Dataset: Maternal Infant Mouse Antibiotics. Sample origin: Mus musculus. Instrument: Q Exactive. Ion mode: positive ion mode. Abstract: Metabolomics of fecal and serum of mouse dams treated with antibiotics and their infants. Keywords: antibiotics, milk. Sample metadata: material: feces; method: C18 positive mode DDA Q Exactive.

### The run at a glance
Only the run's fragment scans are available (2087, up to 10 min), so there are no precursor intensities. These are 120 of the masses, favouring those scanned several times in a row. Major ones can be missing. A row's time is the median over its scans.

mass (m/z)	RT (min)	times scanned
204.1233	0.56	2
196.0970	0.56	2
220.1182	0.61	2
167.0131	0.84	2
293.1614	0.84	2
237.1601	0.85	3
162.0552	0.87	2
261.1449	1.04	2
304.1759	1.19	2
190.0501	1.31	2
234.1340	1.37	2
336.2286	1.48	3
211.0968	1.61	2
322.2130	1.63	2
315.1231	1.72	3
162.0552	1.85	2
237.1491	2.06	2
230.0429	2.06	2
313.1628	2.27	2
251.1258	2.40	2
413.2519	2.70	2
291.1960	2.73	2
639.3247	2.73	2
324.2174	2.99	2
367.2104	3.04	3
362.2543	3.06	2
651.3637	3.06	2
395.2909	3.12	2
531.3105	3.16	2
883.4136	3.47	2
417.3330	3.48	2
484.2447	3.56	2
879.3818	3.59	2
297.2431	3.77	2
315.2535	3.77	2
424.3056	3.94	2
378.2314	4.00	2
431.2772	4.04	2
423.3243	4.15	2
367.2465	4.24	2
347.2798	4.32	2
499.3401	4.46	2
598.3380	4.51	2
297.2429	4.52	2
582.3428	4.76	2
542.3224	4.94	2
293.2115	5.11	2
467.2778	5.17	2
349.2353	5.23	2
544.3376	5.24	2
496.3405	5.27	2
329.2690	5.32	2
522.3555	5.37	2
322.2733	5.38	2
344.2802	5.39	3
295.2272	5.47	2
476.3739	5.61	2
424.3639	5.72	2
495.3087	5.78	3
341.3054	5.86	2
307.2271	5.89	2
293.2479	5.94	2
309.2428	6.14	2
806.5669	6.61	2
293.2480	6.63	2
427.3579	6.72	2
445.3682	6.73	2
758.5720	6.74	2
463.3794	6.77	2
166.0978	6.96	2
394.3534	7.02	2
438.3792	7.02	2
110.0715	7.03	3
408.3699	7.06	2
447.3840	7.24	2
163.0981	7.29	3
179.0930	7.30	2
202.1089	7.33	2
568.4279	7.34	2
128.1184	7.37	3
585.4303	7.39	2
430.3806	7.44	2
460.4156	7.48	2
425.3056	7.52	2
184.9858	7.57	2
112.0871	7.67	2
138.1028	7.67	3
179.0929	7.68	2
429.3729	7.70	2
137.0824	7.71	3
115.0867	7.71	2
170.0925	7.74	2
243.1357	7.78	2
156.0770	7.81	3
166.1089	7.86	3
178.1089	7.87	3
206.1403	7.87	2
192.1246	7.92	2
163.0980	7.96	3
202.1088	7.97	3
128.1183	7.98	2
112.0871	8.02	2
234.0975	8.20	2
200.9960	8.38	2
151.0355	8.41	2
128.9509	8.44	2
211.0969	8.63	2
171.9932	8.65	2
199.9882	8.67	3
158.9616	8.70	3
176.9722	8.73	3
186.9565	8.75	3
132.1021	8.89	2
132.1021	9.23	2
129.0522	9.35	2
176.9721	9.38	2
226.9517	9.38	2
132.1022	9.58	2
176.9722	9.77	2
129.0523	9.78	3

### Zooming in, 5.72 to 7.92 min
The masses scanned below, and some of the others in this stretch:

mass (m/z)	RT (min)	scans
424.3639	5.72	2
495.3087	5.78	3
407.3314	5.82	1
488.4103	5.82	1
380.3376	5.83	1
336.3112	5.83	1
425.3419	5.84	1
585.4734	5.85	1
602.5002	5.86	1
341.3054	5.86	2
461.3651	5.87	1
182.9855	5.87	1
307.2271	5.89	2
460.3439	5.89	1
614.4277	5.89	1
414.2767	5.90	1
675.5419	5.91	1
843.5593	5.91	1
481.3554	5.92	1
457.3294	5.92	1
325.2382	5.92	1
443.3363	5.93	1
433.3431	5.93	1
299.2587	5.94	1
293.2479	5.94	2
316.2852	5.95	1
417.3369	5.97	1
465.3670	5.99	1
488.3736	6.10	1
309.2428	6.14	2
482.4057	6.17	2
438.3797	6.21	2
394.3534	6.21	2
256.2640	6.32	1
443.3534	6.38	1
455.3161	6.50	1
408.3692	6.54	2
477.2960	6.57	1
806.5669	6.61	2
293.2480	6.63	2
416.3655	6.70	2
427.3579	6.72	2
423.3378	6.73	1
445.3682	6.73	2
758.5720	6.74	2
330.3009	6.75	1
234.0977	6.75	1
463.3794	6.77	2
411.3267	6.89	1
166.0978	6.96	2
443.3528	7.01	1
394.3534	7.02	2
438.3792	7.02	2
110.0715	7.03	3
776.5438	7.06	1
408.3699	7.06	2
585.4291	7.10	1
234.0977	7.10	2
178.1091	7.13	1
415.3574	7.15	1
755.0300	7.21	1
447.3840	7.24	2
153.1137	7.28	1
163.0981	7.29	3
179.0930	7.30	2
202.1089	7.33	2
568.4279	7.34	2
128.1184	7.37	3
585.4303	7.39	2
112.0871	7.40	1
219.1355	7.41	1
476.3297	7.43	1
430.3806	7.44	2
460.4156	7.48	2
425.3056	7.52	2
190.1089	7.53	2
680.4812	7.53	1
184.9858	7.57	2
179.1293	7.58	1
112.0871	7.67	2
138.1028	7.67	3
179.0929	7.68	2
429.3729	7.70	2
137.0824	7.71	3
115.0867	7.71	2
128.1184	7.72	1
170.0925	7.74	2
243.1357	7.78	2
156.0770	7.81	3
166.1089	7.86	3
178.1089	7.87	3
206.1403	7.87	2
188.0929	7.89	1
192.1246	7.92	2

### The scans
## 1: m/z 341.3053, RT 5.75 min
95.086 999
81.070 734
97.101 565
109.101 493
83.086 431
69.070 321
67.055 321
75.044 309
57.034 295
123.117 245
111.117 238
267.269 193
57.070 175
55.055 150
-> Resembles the [M+H-H2O]+ spectrum of MG 16:1 (m/z 311.2581); the precursor differs by +C2H6. Ion formula C21H41O3+. The scaffold is a hypothesis.
Peak assignments: 55.055 C4H7+ | 57.034 C3H5O+ | 57.070 C4H9+ | 67.055 C5H7+ | 69.070 C5H9+ | 81.070 C6H9+ | 83.086 C6H11+ | 95.086 C7H11+ | 97.101 C7H13+ | 109.101 C8H13+ | 111.117 C8H15+ | 123.117 C9H15+ | 267.269 C18H35O+

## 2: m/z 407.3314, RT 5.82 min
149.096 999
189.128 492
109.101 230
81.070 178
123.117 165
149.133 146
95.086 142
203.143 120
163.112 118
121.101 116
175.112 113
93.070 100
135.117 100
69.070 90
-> Ion formula probably C29H43O+. Another ion of the same compound would help confirm this.
Peak assignments: 69.070 C5H9+ | 81.070 C6H9+ | 93.070 C7H9+ | 95.086 C7H11+ | 109.101 C8H13+ | 123.117 C9H15+ | 135.117 C10H15+ | 149.096 C10H13O+ | 149.133 C11H17+ | 163.112 C11H15O+ | 175.112 C12H15O+ | 189.128 C13H17O+ | 203.143 C14H19O+

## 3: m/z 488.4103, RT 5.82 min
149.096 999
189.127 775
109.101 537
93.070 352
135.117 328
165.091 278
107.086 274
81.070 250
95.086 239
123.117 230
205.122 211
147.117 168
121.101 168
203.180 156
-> The ion is C31H54NO3+.
Peak assignments: 81.070 C6H9+ | 93.070 C7H9+ | 95.086 C7H11+ | 107.086 C8H11+ | 109.101 C8H13+ | 123.117 C9H15+ | 135.117 C10H15+ | 147.117 C11H15+ | 149.096 C10H13O+ | 165.091 C10H13O2+ | 189.127 C13H17O+ | 203.180 C15H23+ | 205.122 C13H17O2+

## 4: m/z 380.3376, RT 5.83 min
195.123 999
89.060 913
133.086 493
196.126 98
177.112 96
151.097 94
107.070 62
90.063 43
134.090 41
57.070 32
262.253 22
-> Tentatively 3,6,9,12-Tetraoxatetracosan-1-ol, CCCCCCCCCCCCOCCOCCOCCOCCO or a related isomer (C20H42O5, [M+NH4]+). Likely class: Organooxygen compounds.
Peak assignments: 107.070 C4H11O3+ | 151.097 C6H15O4+ | 195.123 C8H19O5+

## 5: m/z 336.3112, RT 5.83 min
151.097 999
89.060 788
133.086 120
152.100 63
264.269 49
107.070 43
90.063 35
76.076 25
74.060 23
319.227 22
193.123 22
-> Likely Triethylene Glycol Monododecyl Ether, CCCCCCCCCCCCOCCOCCOCCO or a close isomer (C18H38O4, [M+NH4]+). Likely class: Organooxygen compounds.
Peak assignments: 107.070 C4H11O3+ | 151.097 C6H15O4+ | 264.269 C18H34N+

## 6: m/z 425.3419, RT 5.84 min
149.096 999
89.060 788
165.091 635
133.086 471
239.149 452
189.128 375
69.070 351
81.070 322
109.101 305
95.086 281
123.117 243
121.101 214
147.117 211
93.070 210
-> [M+H]+ of C29H44O2; best candidate, uncertain: alpha-Tocotrienol, CC(C)=CCCC(C)=CCCC(C)=CCCC1(C)CCc2c(C)c(O)c(C)c(C)c2O1.
Peak assignments: 69.070 C5H9+ | 81.070 C6H9+ | 93.070 C7H9+ | 95.086 C7H11+ | 109.101 C8H13+ | 123.117 C9H15+ | 147.117 C11H15+ | 149.096 C10H13O+ | 165.091 C10H13O2+ | 189.128 C13H17O+
Chance of each structure for C29H44O2 [M+H]+: 0.51 alpha-Tocotrienol, CC(C)=CCCC(C)=CCCC(C)=CCCC1(C)CCc2c(C)c(O)c(C)c(C)c2O1 | 0.04 C=CC(=C(C)CCC=C(C)CCCC(C)C)C1(C)CCc2c(C)c(O)c(C)c(C)c2O1 | 0.03 CCC(C)=CCCC(C)=CCCC(C)=CCCC1CCc2c(C)c(O)c(C)c(C)c2O1 | 0.42 none of these

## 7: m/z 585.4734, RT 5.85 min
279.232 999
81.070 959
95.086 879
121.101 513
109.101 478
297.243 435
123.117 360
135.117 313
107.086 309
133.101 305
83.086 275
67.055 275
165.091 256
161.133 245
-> Ion formula probably C34H65O7+.
Peak assignments: 67.055 C5H7+ | 81.070 C6H9+ | 83.086 C6H11+ | 95.086 C7H11+ | 107.086 C8H11+ | 109.101 C8H13+ | 123.117 C9H15+ | 133.101 C10H13+ | 135.117 C10H15+ | 161.133 C12H17+ | 165.091 C10H13O2+ | 279.232 C18H31O2+ | 297.243 C18H33O3+

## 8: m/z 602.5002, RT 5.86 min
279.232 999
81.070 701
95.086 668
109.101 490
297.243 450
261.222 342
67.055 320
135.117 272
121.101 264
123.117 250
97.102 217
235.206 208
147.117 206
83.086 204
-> The ion is C34H68NO7+.
Peak assignments: 67.055 C5H7+ | 81.070 C6H9+ | 83.086 C6H11+ | 95.086 C7H11+ | 97.102 C7H13+ | 109.101 C8H13+ | 123.117 C9H15+ | 135.117 C10H15+ | 147.117 C11H15+ | 235.206 C16H27O+ | 261.222 C18H29O+ | 279.232 C18H31O2+ | 297.243 C18H33O3+

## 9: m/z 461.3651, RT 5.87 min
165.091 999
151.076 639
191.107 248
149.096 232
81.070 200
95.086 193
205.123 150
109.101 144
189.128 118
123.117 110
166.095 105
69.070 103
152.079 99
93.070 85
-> Tentatively 13'-carboxy-alpha-tocopherol, Cc1c(C)c2c(c(C)c1O)CCC(C)(CCCC(C)CCCC(C)CCCC(C)C(=O)O)O2 or a related isomer (C29H48O4, [M+H]+). Likely class: Prenol lipids.
Peak assignments: 69.070 C5H9+ | 81.070 C6H9+ | 93.070 C7H9+ | 95.086 C7H11+ | 109.101 C8H13+ | 123.117 C9H15+ | 149.096 C10H13O+ | 151.076 C9H11O2+ | 165.091 C10H13O2+ | 189.128 C13H17O+ | 191.107 C12H15O2+ | 205.123 C13H17O2+
Chance of each structure for C29H48O4 [M+H]+: 0.46 13'-carboxy-alpha-tocopherol, Cc1c(C)c2c(c(C)c1O)CCC(C)(CCCC(C)CCCC(C)CCCC(C)C(=O)O)O2 | 0.54 none of these

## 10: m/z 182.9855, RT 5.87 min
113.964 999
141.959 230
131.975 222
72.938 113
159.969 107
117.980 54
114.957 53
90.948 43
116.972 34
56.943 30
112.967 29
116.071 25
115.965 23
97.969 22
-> Likely inorganic or metal-containing ion.

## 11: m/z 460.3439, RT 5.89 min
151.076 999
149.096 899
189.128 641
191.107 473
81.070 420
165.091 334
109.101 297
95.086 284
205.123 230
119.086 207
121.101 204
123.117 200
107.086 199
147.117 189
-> Tentatively COc1cc(C)c2c(c1)CCC(C)(CCC=C(C)CCC=C(C)CCCC(C)C(=O)O)O2 or a related isomer (C28H42O4, [M+NH4]+). Likely class: Prenol lipids.
Peak assignments: 81.070 C6H9+ | 95.086 C7H11+ | 107.086 C8H11+ | 109.101 C8H13+ | 119.086 C9H11+ | 123.117 C9H15+ | 147.117 C11H15+ | 149.096 C10H13O+ | 151.076 C9H11O2+ | 165.091 C10H13O2+ | 189.128 C13H17O+ | 191.107 C12H15O2+ | 205.123 C13H17O2+

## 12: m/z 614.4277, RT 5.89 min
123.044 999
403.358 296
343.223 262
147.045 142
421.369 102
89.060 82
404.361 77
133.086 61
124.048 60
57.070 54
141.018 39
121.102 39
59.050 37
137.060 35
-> Ion formula probably C33H60NO9+.
Peak assignments: 57.070 C4H9+ | 123.044 C7H7O2+ | 147.045 C9H7O2+ | 403.358 C27H47O2+ | 421.369 C27H49O3+

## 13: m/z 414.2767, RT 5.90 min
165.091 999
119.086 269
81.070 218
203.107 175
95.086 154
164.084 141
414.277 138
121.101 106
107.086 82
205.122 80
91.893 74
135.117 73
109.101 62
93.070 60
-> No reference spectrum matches. Formula candidates: C22H41NO4P+ 0.14. Fragments with one fitting formula: 165.091 C10H13O2+, 135.117 C10H15+, 119.086 C9H11+, 109.101 C8H13+, 107.086 C8H11+, 95.086 C7H11+, 93.070 C7H9+, 81.070 C6H9+.

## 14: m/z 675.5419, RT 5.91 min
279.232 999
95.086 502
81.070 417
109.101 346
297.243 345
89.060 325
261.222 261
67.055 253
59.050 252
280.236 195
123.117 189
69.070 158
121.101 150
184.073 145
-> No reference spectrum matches. Formula candidates: C38H75O9+ 0.87. Top candidate: [M+H]+ of C38H74O9. If C38H75O9+: fragment formulas: 297.243 C18H33O3+, 279.232 C18H31O2+, 261.222 C18H29O+, 123.117 C9H15+, 109.101 C8H13+, 95.086 C7H11+, 81.070 C6H9+, 69.070 C5H9+, 67.055 C5H7+, 59.050 C3H7O+.

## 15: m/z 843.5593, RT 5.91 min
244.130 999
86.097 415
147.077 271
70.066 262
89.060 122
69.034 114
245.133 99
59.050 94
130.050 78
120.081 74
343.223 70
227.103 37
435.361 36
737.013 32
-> Ion formula probably C45H75N6O9+.
Peak assignments: 59.050 C3H7O+ | 69.034 C4H5O+ | 70.066 C4H8N+ | 86.097 C5H12N+ | 120.081 C8H10N+ | 130.050 C5H8NO3+ | 147.077 C5H11N2O3+ | 244.130 C10H18N3O4+ | 343.223 C17H31N2O5+

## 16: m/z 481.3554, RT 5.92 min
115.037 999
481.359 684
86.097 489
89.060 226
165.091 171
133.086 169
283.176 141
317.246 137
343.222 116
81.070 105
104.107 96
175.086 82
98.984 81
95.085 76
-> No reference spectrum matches. No formula scored well. Fragments with one fitting formula: 165.091 C10H13O2+, 133.086 C6H13O3+, 104.107 C5H14NO+, 95.085 C7H11+, 89.060 C4H9O2+, 86.097 C5H12N+, 81.070 C6H9+. Commonly read as 133.086 (polyethylene glycol unit), 89.060 (polyethylene glycol unit), 86.097 (leucine or isoleucine immonium), though other structures fit.

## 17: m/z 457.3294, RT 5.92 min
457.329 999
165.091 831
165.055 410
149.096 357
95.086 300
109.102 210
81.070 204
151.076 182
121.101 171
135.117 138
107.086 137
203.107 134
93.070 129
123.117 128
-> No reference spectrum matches. Formula candidates: C27H46NaO4+ 0.16. Fragments with one fitting formula: 165.091 C10H13O2+, 151.076 C9H11O2+, 149.096 C10H13O+, 135.117 C10H15+, 123.117 C9H15+, 109.102 C8H13+, 107.086 C8H11+, 95.086 C7H11+, 93.070 C7H9+, 81.070 C6H9+.

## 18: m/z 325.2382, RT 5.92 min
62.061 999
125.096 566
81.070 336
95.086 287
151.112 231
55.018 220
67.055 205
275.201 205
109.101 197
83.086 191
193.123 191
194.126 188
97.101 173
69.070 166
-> Likely formula C19H32O4 ([M+H]+, ion C19H33O4+).
Peak assignments: 55.018 C3H3O+ | 67.055 C5H7+ | 69.070 C5H9+ | 81.070 C6H9+ | 83.086 C6H11+ | 95.086 C7H11+ | 97.101 C7H13+ | 109.101 C8H13+ | 125.096 C8H13O+ | 151.112 C10H15O+ | 193.123 C12H17O2+ | 275.201 C18H27O2+

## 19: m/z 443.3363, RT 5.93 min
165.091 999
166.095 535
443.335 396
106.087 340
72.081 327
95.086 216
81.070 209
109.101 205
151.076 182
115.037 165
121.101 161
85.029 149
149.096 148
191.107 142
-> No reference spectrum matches. No formula scored well. Fragments with one fitting formula: 165.091 C10H13O2+, 151.076 C9H11O2+, 149.096 C10H13O+, 109.101 C8H13+, 106.087 C4H12NO2+, 95.086 C7H11+, 85.029 C4H5O2+, 81.070 C6H9+, 72.081 C4H10N+.

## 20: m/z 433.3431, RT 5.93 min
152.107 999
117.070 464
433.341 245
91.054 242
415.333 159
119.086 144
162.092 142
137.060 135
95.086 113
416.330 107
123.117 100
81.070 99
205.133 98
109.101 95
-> Likely formula C26H44N2O3 ([M+H]+, ion C26H45N2O3+).
Peak assignments: 81.070 C6H9+ | 91.054 C7H7+ | 95.086 C7H11+ | 109.101 C8H13+ | 117.070 C9H9+ | 119.086 C9H11+ | 123.117 C9H15+ | 137.060 C8H9O2+ | 152.107 C9H14NO+ | 162.092 C10H12NO+ | 415.333 C26H43N2O2+ | 433.341 C26H45N2O3+ precursor
Chance of each structure for C26H44N2O3 [M+H]+: 0.18 CCCCCCCCCCCCCC(=O)NC(C)C(=O)NC(CO)Cc1ccccc1 (in silico) | 0.82 none of these

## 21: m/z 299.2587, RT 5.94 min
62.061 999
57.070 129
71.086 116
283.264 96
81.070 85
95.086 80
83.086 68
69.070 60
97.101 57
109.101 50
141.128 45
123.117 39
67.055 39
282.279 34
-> The ion is C18H35O3+. This scan alone may not settle the call. Much of the strong signal is not assigned to this ion.

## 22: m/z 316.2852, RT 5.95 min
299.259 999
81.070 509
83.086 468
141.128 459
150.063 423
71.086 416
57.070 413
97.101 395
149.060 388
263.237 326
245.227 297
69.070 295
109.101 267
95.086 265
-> Likely formula C18H34O3 ([M+NH4]+, ion C18H38NO3+). Likely class: Fatty Acyls.
Peak assignments: 57.070 C4H9+ | 69.070 C5H9+ | 71.086 C5H11+ | 81.070 C6H9+ | 83.086 C6H11+ | 95.086 C7H11+ | 97.101 C7H13+ | 109.101 C8H13+ | 141.128 C9H17O+ | 245.227 C18H29+ | 263.237 C18H31O+ | 299.259 C18H35O3+

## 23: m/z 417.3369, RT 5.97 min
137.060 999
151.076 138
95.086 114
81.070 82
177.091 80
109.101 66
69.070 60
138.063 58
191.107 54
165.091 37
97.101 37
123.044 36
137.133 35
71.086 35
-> The ion is C27H45O3+. This scan alone may not settle the call.
Peak assignments: 69.070 C5H9+ | 81.070 C6H9+ | 95.086 C7H11+ | 109.101 C8H13+ | 137.060 C8H9O2+ | 151.076 C9H11O2+ | 177.091 C11H13O2+ | 191.107 C12H15O2+

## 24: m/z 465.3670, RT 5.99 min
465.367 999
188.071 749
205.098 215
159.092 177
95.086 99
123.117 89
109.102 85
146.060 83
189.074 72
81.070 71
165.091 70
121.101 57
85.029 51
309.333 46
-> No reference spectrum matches. No formula scored well. Fragments with one fitting formula: 159.092 C10H11N2+, 123.117 C9H15+, 109.102 C8H13+, 95.086 C7H11+, 85.029 C4H5O2+, 81.070 C6H9+. Commonly read as 159.092 (tryptophan immonium), though other structures fit.

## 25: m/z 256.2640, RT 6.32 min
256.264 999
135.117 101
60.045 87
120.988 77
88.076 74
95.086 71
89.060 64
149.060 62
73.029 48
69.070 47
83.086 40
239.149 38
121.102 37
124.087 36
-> Likely formula C16H33NO ([M+H]+, ion C16H34NO+).
Peak assignments: 60.045 C2H6NO+ | 69.070 C5H9+ | 83.086 C6H11+ | 88.076 C4H10NO+ | 95.086 C7H11+ | 135.117 C10H15+ | 256.264 C16H34NO+ precursor
Chance of each structure for C16H33NO [M+H]+: 0.13 Palmitamide, CCCCCCCCCCCCCCCC(N)=O | 0.87 none of these

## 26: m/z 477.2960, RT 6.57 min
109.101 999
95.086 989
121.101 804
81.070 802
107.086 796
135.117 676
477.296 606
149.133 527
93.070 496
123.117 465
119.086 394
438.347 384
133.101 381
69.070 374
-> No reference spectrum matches. Formula candidates: C26H41N2O6+ 0.39; C22H47NaO7P+ 0.11. Fragments with one fitting formula: 149.133 C11H17+, 135.117 C10H15+, 133.101 C10H13+, 123.117 C9H15+, 119.086 C9H11+, 109.101 C8H13+, 107.086 C8H11+, 95.086 C7H11+, 93.070 C7H9+, 81.070 C6H9+, 69.070 C5H9+.

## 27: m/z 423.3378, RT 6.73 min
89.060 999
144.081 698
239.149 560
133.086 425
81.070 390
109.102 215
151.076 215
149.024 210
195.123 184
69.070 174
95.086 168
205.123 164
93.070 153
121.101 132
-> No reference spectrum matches. No formula scored well. Fragments with one fitting formula: 151.076 C9H11O2+, 144.081 C10H10N+, 133.086 C6H13O3+, 109.102 C8H13+, 95.086 C7H11+, 93.070 C7H9+, 89.060 C4H9O2+, 81.070 C6H9+, 69.070 C5H9+. Commonly read as 133.086 (polyethylene glycol unit), 89.060 (polyethylene glycol unit), though other structures fit.

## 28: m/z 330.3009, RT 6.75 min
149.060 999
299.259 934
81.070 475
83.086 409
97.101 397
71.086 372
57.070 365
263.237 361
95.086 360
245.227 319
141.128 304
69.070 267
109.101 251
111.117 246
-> The ion is C19H40NO3+. Likely class: Fatty Acyls.
Peak assignments: 57.070 C4H9+ | 69.070 C5H9+ | 71.086 C5H11+ | 81.070 C6H9+ | 83.086 C6H11+ | 95.086 C7H11+ | 97.101 C7H13+ | 109.101 C8H13+ | 111.117 C8H15+ | 141.128 C9H17O+ | 245.227 C18H29+ | 263.237 C18H31O+ | 299.259 C18H35O3+

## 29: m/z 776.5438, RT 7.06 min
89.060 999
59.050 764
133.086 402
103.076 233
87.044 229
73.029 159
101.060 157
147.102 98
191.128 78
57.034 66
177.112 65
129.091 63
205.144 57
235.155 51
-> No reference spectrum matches. No formula scored well. Fragments with one fitting formula: 147.102 C7H15O3+, 133.086 C6H13O3+, 129.091 C7H13O2+, 103.076 C5H11O2+, 101.060 C5H9O2+, 89.060 C4H9O2+, 87.044 C4H7O2+, 73.029 C3H5O2+, 59.050 C3H7O+, 57.034 C3H5O+. Commonly read as 133.086 (polyethylene glycol unit), 89.060 (polyethylene glycol unit), though other structures fit.

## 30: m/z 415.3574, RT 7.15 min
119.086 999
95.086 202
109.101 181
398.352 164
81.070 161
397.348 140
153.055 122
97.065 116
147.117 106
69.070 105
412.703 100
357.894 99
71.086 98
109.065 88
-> Likely formula C28H46O2 ([M+H]+, ion C28H47O2+).
Peak assignments: 69.070 C5H9+ | 71.086 C5H11+ | 81.070 C6H9+ | 95.086 C7H11+ | 97.065 C6H9O+ | 109.065 C7H9O+ | 109.101 C8H13+ | 119.086 C9H11+ | 147.117 C11H15+ | 397.348 C28H45O+
Chance of each structure for C28H46O2 [M+H]+: 0.39 CC(=CCC1=CC(=O)C(C)=C(C)C1=O)CCCC(C)CCCC(C)CCCC(C)C | 0.09 CC(=CCC1=C(C)C(=O)C(C)=CC1=O)CCCC(C)CCCC(C)CCCC(C)C | 0.07 C=C1C(=CC=C2CCCC3(C)C2CCC3C(C)CCCC(C)(C)O)CC(C)CC1O | 0.05 CC(=CCC1=C(C)C(=O)C=C(C)C1=O)CCCC(C)CCCC(C)CCCC(C)C | 0.40 none of these

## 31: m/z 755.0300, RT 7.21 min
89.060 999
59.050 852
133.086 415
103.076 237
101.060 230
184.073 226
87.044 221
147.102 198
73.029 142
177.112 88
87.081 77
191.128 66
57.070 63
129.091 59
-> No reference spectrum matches. No formula scored well. Fragments with one fitting formula: 147.102 C7H15O3+, 133.086 C6H13O3+, 129.091 C7H13O2+, 103.076 C5H11O2+, 101.060 C5H9O2+, 89.060 C4H9O2+, 87.081 C5H11O+, 87.044 C4H7O2+, 73.029 C3H5O2+, 59.050 C3H7O+, 57.070 C4H9+. Commonly read as 133.086 (polyethylene glycol unit), 89.060 (polyethylene glycol unit), though other structures fit.

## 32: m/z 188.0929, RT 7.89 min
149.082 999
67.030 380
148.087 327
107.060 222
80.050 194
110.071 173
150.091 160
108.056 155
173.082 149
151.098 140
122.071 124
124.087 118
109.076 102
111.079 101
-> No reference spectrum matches. Formula candidates: C9H10N5+ 0.36. Fragments with one fitting formula: 173.082 C9H9N4+, 151.098 C7H11N4+, 149.082 C7H9N4+, 109.076 C6H9N2+, 108.056 C5H6N3+, 107.060 C6H7N2+, 80.050 C5H6N+, 67.030 C3H3N2+.

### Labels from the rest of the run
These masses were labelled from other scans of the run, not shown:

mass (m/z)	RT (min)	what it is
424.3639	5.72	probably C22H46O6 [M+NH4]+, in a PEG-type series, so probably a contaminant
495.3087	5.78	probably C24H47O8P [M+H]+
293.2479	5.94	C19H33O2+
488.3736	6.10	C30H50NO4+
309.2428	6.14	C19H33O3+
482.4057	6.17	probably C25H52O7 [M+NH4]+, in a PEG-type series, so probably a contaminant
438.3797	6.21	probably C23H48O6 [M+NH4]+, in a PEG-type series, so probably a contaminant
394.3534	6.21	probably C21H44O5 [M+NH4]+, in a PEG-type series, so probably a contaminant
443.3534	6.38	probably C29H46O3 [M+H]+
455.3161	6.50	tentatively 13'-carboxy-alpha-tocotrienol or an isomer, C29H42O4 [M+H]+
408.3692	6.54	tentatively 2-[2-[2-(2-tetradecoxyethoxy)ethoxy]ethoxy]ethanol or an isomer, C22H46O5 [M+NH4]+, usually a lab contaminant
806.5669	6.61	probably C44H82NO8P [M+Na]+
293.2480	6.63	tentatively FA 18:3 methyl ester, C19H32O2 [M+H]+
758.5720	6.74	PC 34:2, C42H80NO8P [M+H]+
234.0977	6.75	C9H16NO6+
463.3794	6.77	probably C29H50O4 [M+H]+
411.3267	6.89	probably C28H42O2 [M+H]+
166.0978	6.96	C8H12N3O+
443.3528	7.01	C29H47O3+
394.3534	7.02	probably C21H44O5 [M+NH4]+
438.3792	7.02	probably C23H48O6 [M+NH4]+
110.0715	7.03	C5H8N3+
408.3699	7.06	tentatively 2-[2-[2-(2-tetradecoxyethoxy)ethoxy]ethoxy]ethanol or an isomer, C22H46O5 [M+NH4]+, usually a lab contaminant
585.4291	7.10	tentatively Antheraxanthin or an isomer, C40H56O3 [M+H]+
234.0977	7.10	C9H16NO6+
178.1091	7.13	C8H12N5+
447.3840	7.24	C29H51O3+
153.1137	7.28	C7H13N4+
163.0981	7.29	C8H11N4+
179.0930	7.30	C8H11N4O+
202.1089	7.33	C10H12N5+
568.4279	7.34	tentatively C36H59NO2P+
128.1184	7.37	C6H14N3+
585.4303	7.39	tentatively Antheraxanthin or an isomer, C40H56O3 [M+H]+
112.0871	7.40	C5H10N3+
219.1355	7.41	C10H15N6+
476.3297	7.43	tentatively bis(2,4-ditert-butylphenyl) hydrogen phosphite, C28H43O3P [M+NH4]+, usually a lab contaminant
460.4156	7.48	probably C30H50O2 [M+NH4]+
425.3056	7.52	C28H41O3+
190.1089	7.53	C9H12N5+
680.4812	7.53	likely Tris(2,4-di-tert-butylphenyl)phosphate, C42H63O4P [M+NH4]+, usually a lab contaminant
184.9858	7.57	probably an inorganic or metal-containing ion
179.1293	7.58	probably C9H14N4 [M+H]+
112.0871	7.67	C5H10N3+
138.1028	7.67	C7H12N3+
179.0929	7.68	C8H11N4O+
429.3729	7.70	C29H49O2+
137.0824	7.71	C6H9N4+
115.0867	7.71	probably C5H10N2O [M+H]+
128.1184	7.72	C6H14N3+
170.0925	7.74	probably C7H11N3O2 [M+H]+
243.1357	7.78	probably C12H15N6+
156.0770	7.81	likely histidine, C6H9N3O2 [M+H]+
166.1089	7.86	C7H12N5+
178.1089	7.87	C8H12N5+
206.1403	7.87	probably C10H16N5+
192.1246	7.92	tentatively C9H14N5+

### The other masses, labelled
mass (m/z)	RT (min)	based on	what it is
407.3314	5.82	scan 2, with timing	probably [M+H-H2O]+ of the molecule that gives 425.3419 (tentatively alpha-Tocotrienol)
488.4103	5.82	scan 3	C31H54NO3+
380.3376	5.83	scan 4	tentatively 3,6,9,12-Tetraoxatetracosan-1-ol or an isomer, C20H42O5 [M+NH4]+, usually a lab contaminant
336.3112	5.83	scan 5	likely Triethylene Glycol Monododecyl Ether or an isomer, C18H38O4 [M+NH4]+, usually a lab contaminant
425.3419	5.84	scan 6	tentatively alpha-Tocotrienol, C29H44O2 [M+H]+
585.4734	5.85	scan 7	tentatively C34H65O7+
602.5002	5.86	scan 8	C34H68NO7+
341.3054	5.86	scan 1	C21H41O3+
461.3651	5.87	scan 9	tentatively 13'-carboxy-alpha-tocopherol or an isomer, C29H48O4 [M+H]+
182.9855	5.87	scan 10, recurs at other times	probably an inorganic or metal-containing ion (perhaps background, or a peak's tail)
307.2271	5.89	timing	probably [M+H-H2O]+ of the molecule that gives 325.2382 (C19H32O4)
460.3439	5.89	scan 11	tentatively COc1cc(C)c2c(c1)CCC(C)(CCC=C(C)CCC=C(C)CCCC(C)C(=O)O)O2 or an isomer, C28H42O4 [M+NH4]+
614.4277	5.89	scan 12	tentatively C33H60NO9+
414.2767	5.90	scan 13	unlabelled
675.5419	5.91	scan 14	unlabelled
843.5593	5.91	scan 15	tentatively C45H75N6O9+
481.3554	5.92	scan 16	unlabelled
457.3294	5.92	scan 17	unlabelled
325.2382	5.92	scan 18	probably C19H32O4 [M+H]+
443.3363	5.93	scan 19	unlabelled
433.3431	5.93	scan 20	probably C26H44N2O3 [M+H]+
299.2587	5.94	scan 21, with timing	probably [M+H]+ of the molecule that gives 316.2852 (C18H34O3)
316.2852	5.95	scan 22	probably C18H34O3 [M+NH4]+
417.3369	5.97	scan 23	probably C27H45O3+
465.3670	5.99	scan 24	unlabelled
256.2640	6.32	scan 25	probably C16H33NO [M+H]+
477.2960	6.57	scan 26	unlabelled
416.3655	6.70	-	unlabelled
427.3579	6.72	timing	probably [M+H-2H2O]+ of the molecule that gives 463.3794 (C29H50O4)
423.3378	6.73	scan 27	unlabelled
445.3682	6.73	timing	probably [M+H-H2O]+ of the molecule that gives 463.3794 (C29H50O4)
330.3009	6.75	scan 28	C19H40NO3+
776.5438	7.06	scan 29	unlabelled
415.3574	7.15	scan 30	probably C28H46O2 [M+H]+
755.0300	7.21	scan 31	unlabelled
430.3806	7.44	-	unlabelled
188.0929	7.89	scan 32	unlabelled

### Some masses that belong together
- At 5.84 min, 2 masses probably come from one molecule, tentatively alpha-Tocotrienol (C29H44O2): 425.3419 [M+H]+ and 407.3314 [M+H-H2O]+.
- At 5.92 min, 2 masses probably come from one molecule, C19H32O4: 325.2382 [M+H]+ and 307.2271 [M+H-H2O]+.
- At 5.95 min, 2 masses probably come from one molecule, C18H34O3: 316.2852 [M+NH4]+ and 299.2587 [M+H]+.
- At 6.77 min, 3 masses probably come from one molecule, C29H50O4: 463.3794 [M+H]+, 445.3682 [M+H-H2O]+ and 427.3579 [M+H-2H2O]+.